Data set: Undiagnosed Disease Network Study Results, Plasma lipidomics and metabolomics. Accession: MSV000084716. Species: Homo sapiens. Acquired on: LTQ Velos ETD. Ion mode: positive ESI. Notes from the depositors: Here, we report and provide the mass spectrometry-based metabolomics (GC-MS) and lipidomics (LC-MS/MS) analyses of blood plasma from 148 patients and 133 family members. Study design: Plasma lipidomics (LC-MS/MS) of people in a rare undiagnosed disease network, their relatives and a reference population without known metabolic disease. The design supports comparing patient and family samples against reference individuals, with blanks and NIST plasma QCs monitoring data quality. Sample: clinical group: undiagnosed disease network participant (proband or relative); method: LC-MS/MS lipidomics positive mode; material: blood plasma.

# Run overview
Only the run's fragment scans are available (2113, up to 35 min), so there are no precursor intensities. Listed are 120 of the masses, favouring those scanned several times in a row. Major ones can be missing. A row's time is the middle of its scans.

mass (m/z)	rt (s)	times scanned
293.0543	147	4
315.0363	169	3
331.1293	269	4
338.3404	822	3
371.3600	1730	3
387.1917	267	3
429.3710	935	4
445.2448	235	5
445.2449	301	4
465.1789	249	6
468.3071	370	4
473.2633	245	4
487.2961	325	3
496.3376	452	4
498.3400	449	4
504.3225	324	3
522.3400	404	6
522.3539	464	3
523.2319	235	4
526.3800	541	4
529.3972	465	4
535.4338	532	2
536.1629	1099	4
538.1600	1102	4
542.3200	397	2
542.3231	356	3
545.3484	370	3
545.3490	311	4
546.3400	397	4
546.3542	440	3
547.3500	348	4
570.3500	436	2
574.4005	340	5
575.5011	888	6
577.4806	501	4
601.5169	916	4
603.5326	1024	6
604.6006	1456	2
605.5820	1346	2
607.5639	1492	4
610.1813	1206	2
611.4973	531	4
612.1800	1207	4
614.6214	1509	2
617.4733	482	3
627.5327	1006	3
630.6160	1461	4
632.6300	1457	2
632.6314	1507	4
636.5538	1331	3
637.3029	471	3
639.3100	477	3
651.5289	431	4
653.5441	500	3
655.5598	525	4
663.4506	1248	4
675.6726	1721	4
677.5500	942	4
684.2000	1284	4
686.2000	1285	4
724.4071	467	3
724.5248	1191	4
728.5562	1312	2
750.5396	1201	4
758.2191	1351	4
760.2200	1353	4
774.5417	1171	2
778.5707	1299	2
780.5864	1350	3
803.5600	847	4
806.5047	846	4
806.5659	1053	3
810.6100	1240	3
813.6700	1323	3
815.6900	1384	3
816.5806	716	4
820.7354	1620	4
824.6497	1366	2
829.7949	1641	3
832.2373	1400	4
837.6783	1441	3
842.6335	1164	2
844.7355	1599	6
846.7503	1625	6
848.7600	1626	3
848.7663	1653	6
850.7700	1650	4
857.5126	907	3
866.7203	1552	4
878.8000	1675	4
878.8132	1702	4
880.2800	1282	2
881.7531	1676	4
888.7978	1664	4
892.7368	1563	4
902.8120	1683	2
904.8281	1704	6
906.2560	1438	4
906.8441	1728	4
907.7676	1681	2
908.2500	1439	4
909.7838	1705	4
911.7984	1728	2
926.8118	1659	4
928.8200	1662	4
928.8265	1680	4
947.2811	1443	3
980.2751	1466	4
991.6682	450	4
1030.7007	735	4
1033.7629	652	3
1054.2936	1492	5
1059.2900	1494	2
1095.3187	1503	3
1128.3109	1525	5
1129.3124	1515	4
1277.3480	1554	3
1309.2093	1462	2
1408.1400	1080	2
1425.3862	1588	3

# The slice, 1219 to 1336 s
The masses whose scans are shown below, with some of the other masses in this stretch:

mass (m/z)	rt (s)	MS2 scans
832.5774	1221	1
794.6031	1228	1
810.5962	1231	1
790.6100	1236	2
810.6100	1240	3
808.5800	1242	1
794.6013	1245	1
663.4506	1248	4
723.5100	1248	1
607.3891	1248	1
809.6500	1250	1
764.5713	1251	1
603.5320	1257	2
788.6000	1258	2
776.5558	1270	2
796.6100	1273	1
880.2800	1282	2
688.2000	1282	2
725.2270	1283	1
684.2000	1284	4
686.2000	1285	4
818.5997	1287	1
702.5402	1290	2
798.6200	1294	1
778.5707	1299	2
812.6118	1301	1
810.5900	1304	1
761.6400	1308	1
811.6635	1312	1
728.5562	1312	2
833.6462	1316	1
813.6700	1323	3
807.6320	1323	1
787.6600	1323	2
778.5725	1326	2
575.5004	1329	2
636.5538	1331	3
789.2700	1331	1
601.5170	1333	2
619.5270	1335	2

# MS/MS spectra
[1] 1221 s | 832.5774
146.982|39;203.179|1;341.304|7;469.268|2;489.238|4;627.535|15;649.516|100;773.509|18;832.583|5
A weak lead: PC 38:4, C46H84NO8P, [M+Na]+.
Fragment ions:
146.982 = C2H5NaO4P+
341.304 = C21H41O3+
627.535 = C41H71O4+
773.509 = C43H75NaO8P+
832.583 = C46H84NNaO8P+ (precursor)

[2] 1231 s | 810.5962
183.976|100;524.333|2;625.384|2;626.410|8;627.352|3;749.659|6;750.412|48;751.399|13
Ion formula probably C46H85NO8P+. This scan alone may not settle the call.

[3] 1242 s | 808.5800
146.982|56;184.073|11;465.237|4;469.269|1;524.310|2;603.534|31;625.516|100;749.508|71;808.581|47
Ion formula probably C44H84NNaO8P+.
Fragment ions:
146.982 = C2H5NaO4P+
603.534 = C39H71O4+
749.508 = C41H75NaO8P+
808.581 = C44H84NNaO8P+ (precursor)

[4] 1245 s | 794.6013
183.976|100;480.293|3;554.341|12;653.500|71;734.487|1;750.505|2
Ion formula probably C46H85NO7P+.

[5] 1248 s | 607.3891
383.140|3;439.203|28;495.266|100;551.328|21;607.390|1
Likely formula C38H55O4P ([M+H]+, ion C38H56O4P+). Class: Organic phosphoric acids and derivatives.
Ranked candidates for C38H55O4P [M+H]+:
0.16 CC(C)(C)c1ccc(OP(=O)(Oc2ccc(C(C)(C)C)cc2C(C)(C)C)Oc2ccc(C(C)(C)C)cc2C(C)(C)C)cc1 (in silico)
0.04 (2-tert-butylphenyl) bis(2,4-ditert-butylphenyl) phosphate, CC(C)(C)c1ccc(OP(=O)(Oc2ccccc2C(C)(C)C)Oc2ccc(C(C)(C)C)cc2C(C)(C)C)c(C(C)(C)C)c1
0.80 not listed
Fragment ions:
439.203 = C26H32O4P+
495.266 = C30H40O4P+
551.328 = C34H48O4P+
607.390 = C38H56O4P+ (precursor)

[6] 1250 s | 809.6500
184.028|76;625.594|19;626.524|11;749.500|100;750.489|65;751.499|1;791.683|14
Ion formula probably C47H90N2O6P+. This scan alone may not settle the call. Some main peaks are unassigned, so the spectrum may be mixed.

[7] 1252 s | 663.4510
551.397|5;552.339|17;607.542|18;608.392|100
The ion is C42H64O4P+. This scan alone may not settle the call. Some main peaks are unassigned, so the spectrum may be mixed.

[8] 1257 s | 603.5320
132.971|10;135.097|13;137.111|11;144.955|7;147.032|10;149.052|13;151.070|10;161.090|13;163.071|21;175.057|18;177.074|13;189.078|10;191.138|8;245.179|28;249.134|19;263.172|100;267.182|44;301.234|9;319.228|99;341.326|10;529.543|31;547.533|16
Ion formula probably C39H71O4+.

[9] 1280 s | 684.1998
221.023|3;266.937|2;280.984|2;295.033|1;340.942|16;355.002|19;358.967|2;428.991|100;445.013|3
Reads as siloxane background ion. This scan alone may not settle the call.

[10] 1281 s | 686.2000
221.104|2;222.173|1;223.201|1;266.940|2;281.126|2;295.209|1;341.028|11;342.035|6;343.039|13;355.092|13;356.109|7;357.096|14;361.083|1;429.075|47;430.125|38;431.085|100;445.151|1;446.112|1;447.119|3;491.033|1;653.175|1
Reads as siloxane background ion. This scan alone may not settle the call.

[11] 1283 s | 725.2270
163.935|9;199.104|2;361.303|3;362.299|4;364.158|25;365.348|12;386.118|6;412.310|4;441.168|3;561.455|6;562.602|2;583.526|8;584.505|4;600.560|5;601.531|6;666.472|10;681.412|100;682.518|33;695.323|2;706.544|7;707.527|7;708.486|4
Ion formula probably C33H41O18+. This scan alone may not settle the call. Some main peaks are unassigned, so the spectrum may be mixed.

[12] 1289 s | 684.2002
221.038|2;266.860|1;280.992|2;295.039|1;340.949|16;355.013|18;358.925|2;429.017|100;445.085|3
Reads as siloxane background ion. This scan alone may not settle the call.

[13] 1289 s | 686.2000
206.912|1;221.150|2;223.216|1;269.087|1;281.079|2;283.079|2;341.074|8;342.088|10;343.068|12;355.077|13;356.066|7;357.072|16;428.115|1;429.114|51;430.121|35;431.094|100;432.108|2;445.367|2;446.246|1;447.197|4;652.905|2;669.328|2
Reads as siloxane background ion. This scan alone may not settle the call.

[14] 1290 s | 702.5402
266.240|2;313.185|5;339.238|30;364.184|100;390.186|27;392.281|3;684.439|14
The ion is C39H77NO7P+. This scan alone may not settle the call.

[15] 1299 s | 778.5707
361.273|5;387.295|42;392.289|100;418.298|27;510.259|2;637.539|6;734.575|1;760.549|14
The ion is C45H81NO7P+.

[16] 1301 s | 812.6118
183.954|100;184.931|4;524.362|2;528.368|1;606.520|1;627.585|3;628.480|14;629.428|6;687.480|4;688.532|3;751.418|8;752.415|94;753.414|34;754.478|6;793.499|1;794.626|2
Ion formula probably C46H87NO8P+. This scan alone may not settle the call. Some main peaks are unassigned, so the spectrum may be mixed.

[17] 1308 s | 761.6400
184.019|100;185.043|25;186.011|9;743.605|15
Ion formula probably C43H88N2O6P+. The selected precursor is its M+2 isotope peak.

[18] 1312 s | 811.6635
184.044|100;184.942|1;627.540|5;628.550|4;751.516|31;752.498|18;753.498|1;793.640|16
Likely the lipid SM 42:3;O2 (C47H91N2O6P, [M+H]+). This scan alone may not settle the call.

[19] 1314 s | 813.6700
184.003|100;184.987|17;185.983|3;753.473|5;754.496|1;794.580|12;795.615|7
Ion formula probably C47H92N2O6P+. The selected precursor is its M+2 isotope peak.

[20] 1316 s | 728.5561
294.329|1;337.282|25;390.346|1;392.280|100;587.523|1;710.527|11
The ion is C41H79NO7P+. This scan alone may not settle the call.
Fragment ions:
392.280 = C23H38NO4+

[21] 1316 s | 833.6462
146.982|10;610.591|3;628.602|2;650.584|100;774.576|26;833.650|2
Comes out with scan 18, and the two masses fit one molecule, C47H91N2O6P, as [M+H]+ there and [M+Na]+ here. Likely the lipid SM 42:3;O2 (C47H91N2O6P, [M+Na]+).
Fragment ions:
146.982 = C2H5NaO4P+
774.576 = C44H82NNaO6P+
833.650 = C47H91N2NaO6P+ (precursor)

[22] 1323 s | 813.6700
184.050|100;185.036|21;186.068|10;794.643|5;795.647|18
Ion formula probably C47H92N2O6P+. The selected precursor is its M+2 isotope peak.

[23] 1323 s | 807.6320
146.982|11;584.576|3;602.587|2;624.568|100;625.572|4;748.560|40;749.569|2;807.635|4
A weak lead: SM 40:2;O2, C45H89N2O6P, [M+Na]+.
Fragment ions:
146.982 = C2H5NaO4P+
748.560 = C42H80NNaO6P+
807.635 = C45H89N2NaO6P+ (precursor)

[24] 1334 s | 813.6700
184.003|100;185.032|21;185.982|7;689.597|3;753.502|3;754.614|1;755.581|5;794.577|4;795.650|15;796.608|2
Ion formula probably C47H92N2O6P+. The selected precursor is its M+2 isotope peak.

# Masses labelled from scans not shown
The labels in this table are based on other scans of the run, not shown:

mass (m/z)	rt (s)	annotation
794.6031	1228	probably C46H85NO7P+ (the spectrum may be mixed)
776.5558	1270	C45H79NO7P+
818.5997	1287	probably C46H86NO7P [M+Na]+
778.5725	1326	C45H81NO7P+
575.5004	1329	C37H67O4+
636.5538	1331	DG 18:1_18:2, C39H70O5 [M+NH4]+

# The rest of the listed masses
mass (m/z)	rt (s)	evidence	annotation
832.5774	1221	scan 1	tentatively PC 38:4, C46H84NO8P [M+Na]+
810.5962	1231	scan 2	tentatively C46H85NO8P+
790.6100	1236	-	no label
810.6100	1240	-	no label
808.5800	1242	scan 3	tentatively C44H84NNaO8P+
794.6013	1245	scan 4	tentatively C46H85NO7P+
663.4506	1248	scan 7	probably C42H64O4P+ (the spectrum may be mixed)
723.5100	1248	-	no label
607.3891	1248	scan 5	probably C38H55O4P [M+H]+
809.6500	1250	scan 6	tentatively C47H90N2O6P+ (the spectrum may be mixed)
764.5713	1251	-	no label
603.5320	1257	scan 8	tentatively C39H71O4+
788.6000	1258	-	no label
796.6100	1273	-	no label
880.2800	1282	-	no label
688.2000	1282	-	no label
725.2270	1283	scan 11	tentatively C33H41O18+ (the spectrum may be mixed)
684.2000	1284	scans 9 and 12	probably a siloxane background ion
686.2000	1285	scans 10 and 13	probably a siloxane background ion
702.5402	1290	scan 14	probably C39H77NO7P+
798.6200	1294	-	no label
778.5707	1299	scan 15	probably C45H81NO7P+
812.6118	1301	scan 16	tentatively C46H87NO8P+ (the spectrum may be mixed)
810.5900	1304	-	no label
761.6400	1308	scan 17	perhaps an isotope peak of C43H88N2O6P+
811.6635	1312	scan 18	likely SM 42:3;O2, C47H91N2O6P [M+H]+
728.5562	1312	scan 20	probably C41H79NO7P+
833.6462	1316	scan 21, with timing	probably [M+Na]+ of the molecule that gives 811.6635 (likely SM 42:3;O2)
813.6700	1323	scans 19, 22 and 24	perhaps an isotope peak of C47H92N2O6P+
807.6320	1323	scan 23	tentatively SM 40:2;O2, C45H89N2O6P [M+Na]+
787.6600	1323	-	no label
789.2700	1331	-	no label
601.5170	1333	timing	probably [M+H-H2O]+ of the molecule that gives 636.5538 (DG 18:1_18:2)
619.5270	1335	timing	probably [M+H]+ of the molecule that gives 636.5538 (DG 18:1_18:2)

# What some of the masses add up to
- At 1312 s, 2 masses probably come from one molecule, likely SM 42:3;O2 (C47H91N2O6P): 811.6635 [M+H]+ and 833.6462 [M+Na]+.
- At 1331 s, 3 masses probably come from one molecule, DG 18:1_18:2 (C39H70O5): 636.5538 [M+NH4]+, 619.5270 [M+H]+ and 601.5170 [M+H-H2O]+.